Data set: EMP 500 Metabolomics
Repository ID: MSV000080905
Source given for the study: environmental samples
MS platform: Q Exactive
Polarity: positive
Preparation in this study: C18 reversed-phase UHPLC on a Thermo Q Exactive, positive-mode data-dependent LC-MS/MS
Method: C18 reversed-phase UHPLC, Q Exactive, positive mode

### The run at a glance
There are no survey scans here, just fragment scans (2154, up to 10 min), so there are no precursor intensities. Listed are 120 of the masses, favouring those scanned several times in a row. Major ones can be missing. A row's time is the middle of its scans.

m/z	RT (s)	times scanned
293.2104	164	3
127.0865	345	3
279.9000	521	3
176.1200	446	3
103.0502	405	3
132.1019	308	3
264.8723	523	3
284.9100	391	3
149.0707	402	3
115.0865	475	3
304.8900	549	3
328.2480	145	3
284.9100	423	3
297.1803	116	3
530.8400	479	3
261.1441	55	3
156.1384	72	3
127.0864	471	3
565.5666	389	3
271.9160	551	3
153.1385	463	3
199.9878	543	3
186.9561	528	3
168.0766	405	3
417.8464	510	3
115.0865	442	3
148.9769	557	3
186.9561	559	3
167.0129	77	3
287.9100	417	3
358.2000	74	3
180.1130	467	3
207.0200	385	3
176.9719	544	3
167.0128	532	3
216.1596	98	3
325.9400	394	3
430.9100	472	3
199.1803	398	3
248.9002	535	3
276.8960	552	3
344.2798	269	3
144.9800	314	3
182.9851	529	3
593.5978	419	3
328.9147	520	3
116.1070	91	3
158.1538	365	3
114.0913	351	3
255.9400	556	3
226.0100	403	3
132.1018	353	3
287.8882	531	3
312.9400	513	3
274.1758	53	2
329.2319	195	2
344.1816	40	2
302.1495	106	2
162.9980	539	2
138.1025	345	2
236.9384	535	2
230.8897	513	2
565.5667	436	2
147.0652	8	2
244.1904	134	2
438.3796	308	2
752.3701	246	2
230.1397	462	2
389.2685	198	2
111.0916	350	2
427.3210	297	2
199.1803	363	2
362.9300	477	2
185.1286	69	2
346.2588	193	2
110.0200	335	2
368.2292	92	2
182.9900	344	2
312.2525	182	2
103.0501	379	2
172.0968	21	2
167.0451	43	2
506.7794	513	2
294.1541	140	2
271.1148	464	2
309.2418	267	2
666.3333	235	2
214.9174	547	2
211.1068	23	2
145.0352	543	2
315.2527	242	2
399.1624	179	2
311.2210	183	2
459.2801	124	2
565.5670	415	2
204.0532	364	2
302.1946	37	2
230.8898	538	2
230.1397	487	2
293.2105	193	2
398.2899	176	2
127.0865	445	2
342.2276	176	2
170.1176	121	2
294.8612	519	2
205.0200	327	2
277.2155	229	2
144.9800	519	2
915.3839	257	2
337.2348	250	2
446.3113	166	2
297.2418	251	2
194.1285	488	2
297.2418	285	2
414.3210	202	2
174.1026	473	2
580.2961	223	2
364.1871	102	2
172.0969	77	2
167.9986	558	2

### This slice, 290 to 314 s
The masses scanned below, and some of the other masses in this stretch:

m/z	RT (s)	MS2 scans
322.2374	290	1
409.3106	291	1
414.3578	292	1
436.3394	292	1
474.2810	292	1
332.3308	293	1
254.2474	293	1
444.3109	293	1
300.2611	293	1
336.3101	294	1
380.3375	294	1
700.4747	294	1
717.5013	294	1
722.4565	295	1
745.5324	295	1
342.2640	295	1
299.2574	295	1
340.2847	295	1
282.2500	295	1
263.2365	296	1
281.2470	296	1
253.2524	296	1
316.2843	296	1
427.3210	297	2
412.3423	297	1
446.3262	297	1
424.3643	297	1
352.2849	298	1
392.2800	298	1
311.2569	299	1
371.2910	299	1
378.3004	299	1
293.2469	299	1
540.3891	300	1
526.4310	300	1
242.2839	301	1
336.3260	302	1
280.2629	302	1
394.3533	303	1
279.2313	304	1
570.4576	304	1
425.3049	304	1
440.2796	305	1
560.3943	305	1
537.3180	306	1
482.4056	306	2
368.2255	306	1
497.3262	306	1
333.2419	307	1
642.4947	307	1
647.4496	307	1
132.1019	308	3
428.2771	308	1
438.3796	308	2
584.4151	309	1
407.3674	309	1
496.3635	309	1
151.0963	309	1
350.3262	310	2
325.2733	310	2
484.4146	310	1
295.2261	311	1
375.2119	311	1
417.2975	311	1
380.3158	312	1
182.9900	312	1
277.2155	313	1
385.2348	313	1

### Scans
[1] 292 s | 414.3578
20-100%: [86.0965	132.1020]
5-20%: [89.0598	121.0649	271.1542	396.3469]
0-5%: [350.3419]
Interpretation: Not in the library, but it fragments like 3-hydroxyhexadecanoyl leucine (CCCCCCCCCCCCCC(O)CC(=O)NC(CC(C)C)C(=O)O) offset by +28.0313 = +C2H4. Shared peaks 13, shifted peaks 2. Likely C24H47NO4, observed as [M+H]+. Reads as C2H4 more (chain two carbons longer, or two methyls).
Peak assignments: m/z 396.3469 C24H46NO3+ (loss of H2O); m/z 350.3419 C23H44NO+ (loss of CH2O2 + H2O); m/z 132.1020 C6H14NO2+; m/z 86.0965 C5H12N+

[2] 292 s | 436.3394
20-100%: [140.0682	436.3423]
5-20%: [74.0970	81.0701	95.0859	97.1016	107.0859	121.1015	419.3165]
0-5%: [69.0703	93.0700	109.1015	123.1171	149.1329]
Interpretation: Elutes with scan 1, and the two masses fit one molecule, C24H47NO4, as [M+H]+ there and [M+Na]+ here. From this scan alone: Tentative formulas, best first: C24H47NNaO4+, score 0.13. Fragments with one fitting formula: 121.1015 C9H13+, 107.0859 C8H11+, 97.1016 C7H13+, 95.0859 C7H11+, 81.0701 C6H9+, 74.0970 C4H12N+.

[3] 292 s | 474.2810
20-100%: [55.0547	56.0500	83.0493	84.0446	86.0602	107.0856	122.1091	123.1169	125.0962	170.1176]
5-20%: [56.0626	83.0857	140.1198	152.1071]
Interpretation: Likely formula C22H36N2O8 ([M+NH4]+, ion C22H40N3O8+). Another ion of the same compound would help confirm this.
Peak assignments: m/z 170.1176 C9H16NO2+; m/z 152.1071 C9H14NO+; m/z 125.0962 C8H13O+; m/z 123.1169 C9H15+; m/z 107.0856 C8H11+; m/z 86.0602 C4H8NO+; m/z 84.0446 C4H6NO+; m/z 83.0857 C6H11+; m/z 83.0493 C5H7O+; m/z 56.0500 C3H6N+; m/z 55.0547 C4H7+

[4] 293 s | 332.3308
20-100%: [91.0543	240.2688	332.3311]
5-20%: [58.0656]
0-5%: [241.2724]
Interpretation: Ion formula C23H42N+; adduct and structure open.
Peak assignments: m/z 332.3311 C23H42N+ precursor; m/z 240.2688 C16H34N+ (loss of C7H8); m/z 91.0543 C7H7+; m/z 58.0656 C3H8N+

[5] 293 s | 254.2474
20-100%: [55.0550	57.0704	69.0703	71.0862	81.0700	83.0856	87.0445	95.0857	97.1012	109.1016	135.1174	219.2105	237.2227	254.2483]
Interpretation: Ion formula C16H32NO+; adduct and structure open. Likely class: Fatty Acyls.
Peak assignments: m/z 254.2483 C16H32NO+ precursor; m/z 219.2105 C16H27+ (loss of H2O + NH3); m/z 135.1174 C10H15+; m/z 109.1016 C8H13+; m/z 97.1012 C7H13+; m/z 95.0857 C7H11+; m/z 83.0856 C6H11+; m/z 81.0700 C6H9+; m/z 71.0862 C5H11+; m/z 69.0703 C5H9+; m/z 57.0704 C4H9+; m/z 55.0550 C4H7+

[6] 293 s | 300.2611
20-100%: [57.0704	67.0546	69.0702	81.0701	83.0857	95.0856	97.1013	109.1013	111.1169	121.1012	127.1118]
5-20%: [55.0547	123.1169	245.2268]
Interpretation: Likely formula C18H34O3 ([M+H]+, ion C18H35O3+). What was isolated is the M+1 isotope of that ion.

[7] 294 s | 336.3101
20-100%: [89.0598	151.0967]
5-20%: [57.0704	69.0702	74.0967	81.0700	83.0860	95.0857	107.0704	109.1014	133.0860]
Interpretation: [M+NH4]+ of C18H38O4; probably Triethylene Glycol Monododecyl Ether, CCCCCCCCCCCCOCCOCCOCCO or a near isomer.
Peak assignments: m/z 151.0967 C6H15O4+; m/z 109.1014 C8H13+; m/z 107.0704 C4H11O3+; m/z 95.0857 C7H11+; m/z 83.0860 C6H11+; m/z 81.0700 C6H9+; m/z 69.0702 C5H9+; m/z 57.0704 C4H9+
Ranked candidates for C18H38O4 [M+NH4]+: Triethylene Glycol Monododecyl Ether, CCCCCCCCCCCCOCCOCCOCCO (0.50); other (0.50)

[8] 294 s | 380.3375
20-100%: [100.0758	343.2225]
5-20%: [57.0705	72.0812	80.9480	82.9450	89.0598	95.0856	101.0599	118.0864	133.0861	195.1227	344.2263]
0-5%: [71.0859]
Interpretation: Ion formula C20H46NO5+; adduct and structure open.
Peak assignments: m/z 195.1227 C8H19O5+; m/z 101.0599 C5H9O2+; m/z 95.0856 C7H11+; m/z 71.0859 C5H11+; m/z 57.0705 C4H9+

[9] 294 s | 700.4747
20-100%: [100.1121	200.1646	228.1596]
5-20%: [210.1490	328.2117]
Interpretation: Likely formula C36H65N3O10 ([M+H]+, ion C36H66N3O10+).
Peak assignments: m/z 328.2117 C17H30NO5+; m/z 228.1596 C12H22NO3+; m/z 210.1490 C12H20NO2+; m/z 200.1646 C11H22NO2+; m/z 100.1121 C6H14N+

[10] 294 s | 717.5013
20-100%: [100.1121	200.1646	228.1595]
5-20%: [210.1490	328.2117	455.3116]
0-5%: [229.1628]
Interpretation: Elutes with scan 9, and together they fit one molecule, C36H65N3O10, as [M+H]+ there and [M+NH4]+ here. The ion is then C36H69N4O10+.
Peak assignments: m/z 455.3116 C24H43N2O6+; m/z 328.2117 C17H30NO5+; m/z 228.1595 C12H22NO3+; m/z 210.1490 C12H20NO2+; m/z 200.1646 C11H22NO2+; m/z 100.1121 C6H14N+

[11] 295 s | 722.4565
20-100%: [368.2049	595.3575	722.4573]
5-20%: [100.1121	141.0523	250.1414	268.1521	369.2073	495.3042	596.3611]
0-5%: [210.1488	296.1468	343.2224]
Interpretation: Comes out with scan 9, and the two masses fit one molecule, C36H65N3O10, as [M+H]+ there and [M+Na]+ here. So this ion is probably C36H65N3NaO10+.
Peak assignments: m/z 722.4573 C36H65N3NaO10+ precursor; m/z 343.2224 C17H31N2O5+; m/z 268.1521 C12H23NNaO4+; m/z 250.1414 C12H21NNaO3+; m/z 210.1488 C12H20NO2+; m/z 141.0523 C5H10NaO3+; m/z 100.1121 C6H14N+

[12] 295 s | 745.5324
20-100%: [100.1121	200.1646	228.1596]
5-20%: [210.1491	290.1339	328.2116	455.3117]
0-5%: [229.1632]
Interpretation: Likely formula C38H69N3O10 ([M+NH4]+, ion C38H73N4O10+).
Peak assignments: m/z 455.3117 C24H43N2O6+; m/z 328.2116 C17H30NO5+; m/z 290.1339 C11H20N3O6+; m/z 228.1596 C12H22NO3+; m/z 210.1491 C12H20NO2+; m/z 200.1646 C11H22NO2+; m/z 100.1121 C6H14N+

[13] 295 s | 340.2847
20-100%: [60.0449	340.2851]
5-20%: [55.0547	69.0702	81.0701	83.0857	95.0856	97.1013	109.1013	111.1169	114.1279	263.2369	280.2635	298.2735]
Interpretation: Likely formula C20H37NO3 ([M+H]+, ion C20H38NO3+).
Peak assignments: m/z 340.2851 C20H38NO3+ precursor; m/z 298.2735 C18H36NO2+ (loss of C2H2O); m/z 280.2635 C18H34NO+ (loss of C2H4O2); m/z 263.2369 C18H31O+ (loss of C2H7NO2); m/z 114.1279 C7H16N+; m/z 111.1169 C8H15+; m/z 109.1013 C8H13+; m/z 97.1013 C7H13+; m/z 95.0856 C7H11+; m/z 83.0857 C6H11+; m/z 81.0701 C6H9+; m/z 69.0702 C5H9+; m/z 60.0449 C2H6NO+; m/z 55.0547 C4H7+

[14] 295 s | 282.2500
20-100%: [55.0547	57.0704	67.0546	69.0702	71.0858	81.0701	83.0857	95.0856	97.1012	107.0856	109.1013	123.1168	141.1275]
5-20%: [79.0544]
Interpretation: Tentative composition C18H33O2+. What was isolated is the M+1 isotope of that ion.

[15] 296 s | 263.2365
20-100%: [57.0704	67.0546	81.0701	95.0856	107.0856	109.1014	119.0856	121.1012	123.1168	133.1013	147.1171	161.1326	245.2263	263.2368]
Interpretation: Ion formula C18H31O+; adduct and structure open.
Peak assignments: m/z 263.2368 C18H31O+ precursor; m/z 245.2263 C18H29+ (loss of H2O); m/z 161.1326 C12H17+; m/z 147.1171 C11H15+; m/z 133.1013 C10H13+; m/z 123.1168 C9H15+; m/z 121.1012 C9H13+; m/z 119.0856 C9H11+; m/z 109.1014 C8H13+; m/z 107.0856 C8H11+; m/z 95.0856 C7H11+; m/z 81.0701 C6H9+; m/z 67.0546 C5H7+; m/z 57.0704 C4H9+

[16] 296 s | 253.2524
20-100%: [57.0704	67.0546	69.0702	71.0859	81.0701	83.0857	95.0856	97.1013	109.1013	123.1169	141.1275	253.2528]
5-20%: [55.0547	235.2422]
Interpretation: Ion formula C17H33O+; adduct and structure open.
Peak assignments: m/z 253.2528 C17H33O+ precursor; m/z 235.2422 C17H31+ (loss of H2O); m/z 141.1275 C9H17O+; m/z 123.1169 C9H15+; m/z 109.1013 C8H13+; m/z 97.1013 C7H13+; m/z 95.0856 C7H11+; m/z 83.0857 C6H11+; m/z 81.0701 C6H9+; m/z 71.0859 C5H11+; m/z 69.0702 C5H9+; m/z 67.0546 C5H7+; m/z 57.0704 C4H9+; m/z 55.0547 C4H7+

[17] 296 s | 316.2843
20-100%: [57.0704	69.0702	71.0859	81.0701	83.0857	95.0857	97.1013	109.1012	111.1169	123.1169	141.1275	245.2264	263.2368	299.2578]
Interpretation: Level 3: related to the [M+NH4]+ ion of Neodihydroprotolichesterinic acid, CC1C(=O)OC(CCCCCCCCCC(C)(C)C)C1C(=O)O, with -CO (-27.9949 Da). (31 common, 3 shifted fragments) That gives C18H34O3 ([M+NH4]+). Treat the relationship as a lead only.
Peak assignments: m/z 299.2578 C18H35O3+ (loss of NH3); m/z 263.2368 C18H31O+ (loss of 2 H2O + NH3); m/z 245.2264 C18H29+; m/z 123.1169 C9H15+; m/z 111.1169 C8H15+; m/z 109.1012 C8H13+; m/z 97.1013 C7H13+; m/z 95.0857 C7H11+; m/z 83.0857 C6H11+; m/z 81.0701 C6H9+; m/z 71.0859 C5H11+; m/z 69.0702 C5H9+; m/z 57.0704 C4H9+

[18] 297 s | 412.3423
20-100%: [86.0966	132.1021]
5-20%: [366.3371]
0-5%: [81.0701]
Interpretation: Level 3: related to the [M+H]+ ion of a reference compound, CCCCCCCCCCCCCCC(=O)NC(CC(C)C)C(=O)O, with +C3H4O (+56.0262 Da). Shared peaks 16, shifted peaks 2. That gives C24H45NO4 ([M+H]+).
Peak assignments: m/z 366.3371 C23H44NO2+ (loss of CH2O2); m/z 132.1021 C6H14NO2+; m/z 86.0966 C5H12N+; m/z 81.0701 C6H9+

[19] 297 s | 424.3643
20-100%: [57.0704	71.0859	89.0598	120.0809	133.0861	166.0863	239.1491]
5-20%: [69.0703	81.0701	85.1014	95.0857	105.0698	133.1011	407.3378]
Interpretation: Ion formula C22H50NO6+; adduct and structure open. This scan alone may not settle the call.
Peak assignments: m/z 407.3378 C22H47O6+ (loss of NH3); m/z 239.1491 C10H23O6+; m/z 133.1011 C10H13+; m/z 105.0698 C8H9+; m/z 95.0857 C7H11+; m/z 85.1014 C6H13+; m/z 81.0701 C6H9+; m/z 71.0859 C5H11+; m/z 69.0703 C5H9+; m/z 57.0704 C4H9+

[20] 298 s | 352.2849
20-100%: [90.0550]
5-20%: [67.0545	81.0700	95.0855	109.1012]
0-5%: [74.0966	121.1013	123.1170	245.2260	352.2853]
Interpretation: C21H37NO3, seen as [M+H]+: FA 18:2 amide of alanine.
Peak assignments: m/z 352.2853 C21H38NO3+ precursor; m/z 245.2260 C18H29+; m/z 123.1170 C9H15+; m/z 121.1013 C9H13+; m/z 109.1012 C8H13+; m/z 95.0855 C7H11+; m/z 90.0550 C3H8NO2+; m/z 81.0700 C6H9+; m/z 67.0545 C5H7+

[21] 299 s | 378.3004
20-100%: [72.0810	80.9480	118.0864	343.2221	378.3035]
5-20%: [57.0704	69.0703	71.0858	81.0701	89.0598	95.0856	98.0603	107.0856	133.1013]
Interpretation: Ion formula C23H40NO3+; adduct and structure open.
Peak assignments: m/z 378.3035 C23H40NO3+ precursor; m/z 133.1013 C10H13+; m/z 118.0864 C5H12NO2+; m/z 107.0856 C8H11+; m/z 98.0603 C5H8NO+; m/z 95.0856 C7H11+; m/z 81.0701 C6H9+; m/z 72.0810 C4H10N+; m/z 71.0858 C5H11+; m/z 69.0703 C5H9+; m/z 57.0704 C4H9+

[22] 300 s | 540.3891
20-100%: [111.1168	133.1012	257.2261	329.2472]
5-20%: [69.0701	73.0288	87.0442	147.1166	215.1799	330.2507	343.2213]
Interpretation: Likely formula C30H50O7 ([M+NH4]+, ion C30H54NO7+).
Peak assignments: m/z 257.2261 C19H29+; m/z 215.1799 C16H23+; m/z 147.1166 C11H15+; m/z 133.1012 C10H13+; m/z 111.1168 C8H15+; m/z 87.0442 C4H7O2+; m/z 73.0288 C3H5O2+; m/z 69.0701 C5H9+
Ranked candidates for C30H50O7 [M+NH4]+: CC(C)C1=CC2=CCC3C(C)(C(=O)OCCOCCOCCOCCOCCO)CCCC3(C)C2CC1 (0.48); other (0.52)

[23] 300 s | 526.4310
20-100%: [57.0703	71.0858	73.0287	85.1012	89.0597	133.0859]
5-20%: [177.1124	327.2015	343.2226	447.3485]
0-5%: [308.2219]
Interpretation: Tentatively CCCCCCCCCCCCCOCCOCCOCCOCCOCCOCCOCCO or a related isomer (C27H56O8, [M+NH4]+).
Peak assignments: m/z 327.2015 C14H31O8+; m/z 85.1012 C6H13+; m/z 73.0287 C3H5O2+; m/z 71.0858 C5H11+; m/z 57.0703 C4H9+

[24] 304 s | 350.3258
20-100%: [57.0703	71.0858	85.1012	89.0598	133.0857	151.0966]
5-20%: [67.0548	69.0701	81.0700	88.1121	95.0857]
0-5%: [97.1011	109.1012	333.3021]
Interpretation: Tentatively 2-[2-(2-tridecoxyethoxy)ethoxy]ethanol, CCCCCCCCCCCCCOCCOCCOCCO or a related isomer (C19H40O4, [M+NH4]+). Likely class: Organooxygen compounds.
Peak assignments: m/z 151.0966 C6H15O4+; m/z 109.1012 C8H13+; m/z 97.1011 C7H13+; m/z 95.0857 C7H11+; m/z 85.1012 C6H13+; m/z 81.0700 C6H9+; m/z 71.0858 C5H11+; m/z 69.0701 C5H9+; m/z 67.0548 C5H7+; m/z 57.0703 C4H9+

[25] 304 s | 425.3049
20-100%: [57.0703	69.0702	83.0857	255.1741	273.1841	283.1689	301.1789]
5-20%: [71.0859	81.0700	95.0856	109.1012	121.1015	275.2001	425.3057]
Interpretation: Ion formula C28H41O3+; adduct and structure open. This scan alone may not settle the call.
Peak assignments: m/z 425.3057 C28H41O3+ precursor; m/z 301.1789 C19H25O3+; m/z 283.1689 C19H23O2+; m/z 275.2001 C18H27O2+; m/z 273.1841 C18H25O2+; m/z 255.1741 C18H23O+; m/z 121.1015 C9H13+; m/z 109.1012 C8H13+; m/z 95.0856 C7H11+; m/z 83.0857 C6H11+; m/z 81.0700 C6H9+; m/z 71.0859 C5H11+; m/z 69.0702 C5H9+; m/z 57.0703 C4H9+

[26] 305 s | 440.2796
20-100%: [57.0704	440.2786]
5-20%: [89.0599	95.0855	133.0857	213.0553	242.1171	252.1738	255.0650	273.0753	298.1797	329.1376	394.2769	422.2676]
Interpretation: Tentative composition C27H38NO4+.
Peak assignments: m/z 440.2786 C27H38NO4+ precursor; m/z 422.2676 C27H36NO3+ (loss of H2O); m/z 298.1797 C19H24NO2+; m/z 255.0650 C15H11O4+; m/z 252.1738 C18H22N+; m/z 242.1171 C15H16NO2+; m/z 213.0553 C13H9O3+; m/z 95.0855 C7H11+; m/z 57.0704 C4H9+

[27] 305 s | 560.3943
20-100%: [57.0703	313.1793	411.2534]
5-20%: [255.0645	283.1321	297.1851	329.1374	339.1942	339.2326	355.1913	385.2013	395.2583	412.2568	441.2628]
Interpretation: Tentative composition C33H54NO6+.
Peak assignments: m/z 339.2326 C23H31O2+; m/z 313.1793 C20H25O3+; m/z 297.1851 C20H25O2+; m/z 283.1321 C18H19O3+; m/z 255.0645 C15H11O4+; m/z 57.0703 C4H9+

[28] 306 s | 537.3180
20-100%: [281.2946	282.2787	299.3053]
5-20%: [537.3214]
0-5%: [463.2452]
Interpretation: Tentative composition C31H46NaO6+. Another ion of the same compound would help confirm this. Some main peaks are unassigned, so the spectrum may be mixed.

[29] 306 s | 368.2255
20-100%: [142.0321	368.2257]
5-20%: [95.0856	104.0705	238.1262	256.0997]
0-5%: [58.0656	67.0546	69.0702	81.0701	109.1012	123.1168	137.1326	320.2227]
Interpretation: Tentative composition C20H34NO3S+.
Peak assignments: m/z 368.2257 C20H34NO3S+ precursor; m/z 320.2227 C19H30NO3+ (loss of CH4S); m/z 256.0997 C12H18NO3S+; m/z 238.1262 C13H20NOS+; m/z 142.0321 C6H8NOS+; m/z 137.1326 C10H17+; m/z 123.1168 C9H15+; m/z 109.1012 C8H13+; m/z 104.0705 C4H10NO2+; m/z 95.0856 C7H11+; m/z 81.0701 C6H9+; m/z 69.0702 C5H9+; m/z 67.0546 C5H7+; m/z 58.0656 C3H8N+

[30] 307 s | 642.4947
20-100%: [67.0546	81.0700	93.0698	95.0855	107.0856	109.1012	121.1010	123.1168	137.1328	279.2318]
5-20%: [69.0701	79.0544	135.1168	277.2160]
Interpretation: Tentative composition C36H68NO8+. Another ion of the same compound would help confirm this.
Peak assignments: m/z 279.2318 C18H31O2+; m/z 277.2160 C18H29O2+; m/z 137.1328 C10H17+; m/z 135.1168 C10H15+; m/z 123.1168 C9H15+; m/z 121.1010 C9H13+; m/z 109.1012 C8H13+; m/z 107.0856 C8H11+; m/z 95.0855 C7H11+; m/z 93.0698 C7H9+; m/z 81.0700 C6H9+; m/z 79.0544 C6H7+; m/z 69.0701 C5H9+; m/z 67.0546 C5H7+

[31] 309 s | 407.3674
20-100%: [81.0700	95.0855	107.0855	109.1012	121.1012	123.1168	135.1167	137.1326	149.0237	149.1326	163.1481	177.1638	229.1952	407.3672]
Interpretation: Ion formula C30H47+; adduct and structure open.
Peak assignments: m/z 407.3672 C30H47+ precursor; m/z 229.1952 C17H25+; m/z 177.1638 C13H21+; m/z 163.1481 C12H19+; m/z 149.1326 C11H17+; m/z 137.1326 C10H17+; m/z 135.1167 C10H15+; m/z 123.1168 C9H15+; m/z 121.1012 C9H13+; m/z 109.1012 C8H13+; m/z 107.0855 C8H11+; m/z 95.0855 C7H11+; m/z 81.0700 C6H9+

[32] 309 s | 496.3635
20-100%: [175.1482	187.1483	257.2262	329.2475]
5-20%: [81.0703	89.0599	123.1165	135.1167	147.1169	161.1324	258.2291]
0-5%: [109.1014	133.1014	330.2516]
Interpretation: Likely formula C28H46O6 ([M+NH4]+, ion C28H50NO6+). Likely class: Prenol lipids.
Peak assignments: m/z 257.2262 C19H29+; m/z 187.1483 C14H19+; m/z 175.1482 C13H19+; m/z 161.1324 C12H17+; m/z 147.1169 C11H15+; m/z 135.1167 C10H15+; m/z 133.1014 C10H13+; m/z 123.1165 C9H15+; m/z 109.1014 C8H13+; m/z 81.0703 C6H9+
Ranked candidates for C28H46O6 [M+NH4]+: CC(C)C1=CC2=CCC3C(C)(C(=O)OCCOCCOCCOCCO)CCCC3(C)C2CC1 (in silico) (0.07); C=CC1(C)CCC2C(=CCC3C(C)(C(=O)OCCOCCOCCOCCO)CCCC23C)C1 (in silico) (0.06); other (0.87)

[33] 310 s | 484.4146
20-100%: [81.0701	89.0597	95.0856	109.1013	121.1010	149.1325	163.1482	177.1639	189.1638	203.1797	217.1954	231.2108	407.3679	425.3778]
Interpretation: Ion formula C32H54NO2+; adduct and structure open. Likely class: Prenol lipids.
Peak assignments: m/z 425.3778 C30H49O+ (loss of C2H5NO); m/z 407.3679 C30H47+ (loss of C2H7NO2); m/z 231.2108 C17H27+; m/z 217.1954 C16H25+; m/z 203.1797 C15H23+; m/z 189.1638 C14H21+; m/z 177.1639 C13H21+; m/z 163.1482 C12H19+; m/z 149.1325 C11H17+; m/z 121.1010 C9H13+; m/z 109.1013 C8H13+; m/z 95.0856 C7H11+; m/z 81.0701 C6H9+

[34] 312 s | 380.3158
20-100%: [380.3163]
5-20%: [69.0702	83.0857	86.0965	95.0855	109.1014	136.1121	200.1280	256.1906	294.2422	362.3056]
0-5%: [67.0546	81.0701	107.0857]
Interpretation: Likely formula C23H41NO3 ([M+H]+, ion C23H42NO3+).
Peak assignments: m/z 380.3163 C23H42NO3+ precursor; m/z 362.3056 C23H40NO2+ (loss of H2O); m/z 294.2422 C18H32NO2+ (loss of C5H10O); m/z 256.1906 C14H26NO3+; m/z 200.1280 C10H18NO3+; m/z 136.1121 C9H14N+; m/z 109.1014 C8H13+; m/z 107.0857 C8H11+; m/z 95.0855 C7H11+; m/z 86.0965 C5H12N+; m/z 83.0857 C6H11+; m/z 81.0701 C6H9+; m/z 69.0702 C5H9+; m/z 67.0546 C5H7+

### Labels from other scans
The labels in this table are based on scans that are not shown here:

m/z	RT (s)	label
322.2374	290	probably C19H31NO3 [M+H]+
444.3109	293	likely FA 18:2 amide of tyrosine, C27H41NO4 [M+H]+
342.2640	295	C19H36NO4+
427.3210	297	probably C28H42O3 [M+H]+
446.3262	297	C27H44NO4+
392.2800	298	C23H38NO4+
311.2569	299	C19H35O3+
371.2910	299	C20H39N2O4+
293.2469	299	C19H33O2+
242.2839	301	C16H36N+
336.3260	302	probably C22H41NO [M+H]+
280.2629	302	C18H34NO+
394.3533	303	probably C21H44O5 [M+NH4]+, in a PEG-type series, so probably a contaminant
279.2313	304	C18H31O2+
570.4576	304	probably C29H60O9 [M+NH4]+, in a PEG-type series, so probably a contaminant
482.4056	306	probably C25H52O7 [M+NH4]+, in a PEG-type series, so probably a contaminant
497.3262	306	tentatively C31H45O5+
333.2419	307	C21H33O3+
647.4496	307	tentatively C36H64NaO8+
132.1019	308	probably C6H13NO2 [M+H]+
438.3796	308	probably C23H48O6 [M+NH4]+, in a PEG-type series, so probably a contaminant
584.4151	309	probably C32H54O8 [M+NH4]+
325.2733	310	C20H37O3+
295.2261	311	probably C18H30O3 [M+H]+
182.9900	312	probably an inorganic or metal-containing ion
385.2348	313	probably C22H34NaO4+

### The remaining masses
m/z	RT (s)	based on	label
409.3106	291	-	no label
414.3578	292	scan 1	probably C24H47NO4 [M+H]+
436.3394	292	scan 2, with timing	probably [M+Na]+ of the molecule that gives 414.3578 (C24H47NO4)
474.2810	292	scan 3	probably C22H36N2O8 [M+NH4]+
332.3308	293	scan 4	C23H42N+
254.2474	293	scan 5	C16H32NO+
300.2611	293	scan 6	perhaps an isotope peak of C18H35O3+
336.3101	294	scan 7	likely Triethylene Glycol Monododecyl Ether or an isomer, C18H38O4 [M+NH4]+, usually a lab contaminant
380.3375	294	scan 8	C20H46NO5+
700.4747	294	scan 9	probably C36H65N3O10 [M+H]+
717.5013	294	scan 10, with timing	probably [M+NH4]+ of the molecule that gives 700.4747 (C36H65N3O10)
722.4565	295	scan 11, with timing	probably [M+Na]+ of the molecule that gives 700.4747 (C36H65N3O10)
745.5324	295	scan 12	probably C38H69N3O10 [M+NH4]+
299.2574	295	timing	probably [M+H]+ of the molecule that gives 316.2843 (C18H34O3)
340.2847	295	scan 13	probably C20H37NO3 [M+H]+
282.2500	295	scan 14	perhaps an isotope peak of C18H33O2+
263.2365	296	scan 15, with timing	probably [M+H-2H2O]+ of the molecule that gives 316.2843 (C18H34O3)
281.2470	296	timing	probably [M+H-H2O]+ of the molecule that gives 316.2843 (C18H34O3)
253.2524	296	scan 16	C17H33O+
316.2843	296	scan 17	probably C18H34O3 [M+NH4]+
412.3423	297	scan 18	probably C24H45NO4 [M+H]+
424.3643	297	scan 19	probably C22H50NO6+
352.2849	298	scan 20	putatively FA 18:2 amide of alanine, C21H37NO3 [M+H]+
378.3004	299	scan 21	C23H40NO3+
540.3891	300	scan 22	probably C30H50O7 [M+NH4]+
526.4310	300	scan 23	tentatively CCCCCCCCCCCCCOCCOCCOCCOCCOCCOCCOCCO or an isomer, C27H56O8 [M+NH4]+, usually a lab contaminant
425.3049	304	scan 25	probably C28H41O3+
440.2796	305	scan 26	tentatively C27H38NO4+
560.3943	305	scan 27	tentatively C33H54NO6+
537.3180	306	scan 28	tentatively C31H46NaO6+ (the spectrum may be mixed)
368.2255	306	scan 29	tentatively C20H34NO3S+
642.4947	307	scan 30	tentatively C36H68NO8+
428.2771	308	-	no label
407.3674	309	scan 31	C30H47+
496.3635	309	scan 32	probably C28H46O6 [M+NH4]+
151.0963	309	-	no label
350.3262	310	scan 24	tentatively 2-[2-(2-tridecoxyethoxy)ethoxy]ethanol or an isomer, C19H40O4 [M+NH4]+, usually a lab contaminant
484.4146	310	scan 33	C32H54NO2+
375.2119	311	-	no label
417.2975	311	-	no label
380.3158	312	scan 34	probably C23H41NO3 [M+H]+
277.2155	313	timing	probably [M+H-H2O]+ of the molecule that gives 295.2261 (C18H30O3)

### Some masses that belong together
- At 292 s, 2 masses probably come from one molecule, C24H47NO4: 414.3578 [M+H]+ and 436.3394 [M+Na]+.
- At 294 s, 3 masses probably come from one molecule, C36H65N3O10: 700.4747 [M+H]+, 722.4565 [M+Na]+ and 717.5013 [M+NH4]+.
- At 296 s, 4 masses probably come from one molecule, C18H34O3: 316.2843 [M+NH4]+, 299.2574 [M+H]+, 281.2470 [M+H-H2O]+ and 263.2365 [M+H-2H2O]+.
- At 311 s, 2 masses probably come from one molecule, C18H30O3: 295.2261 [M+H]+ and 277.2155 [M+H-H2O]+.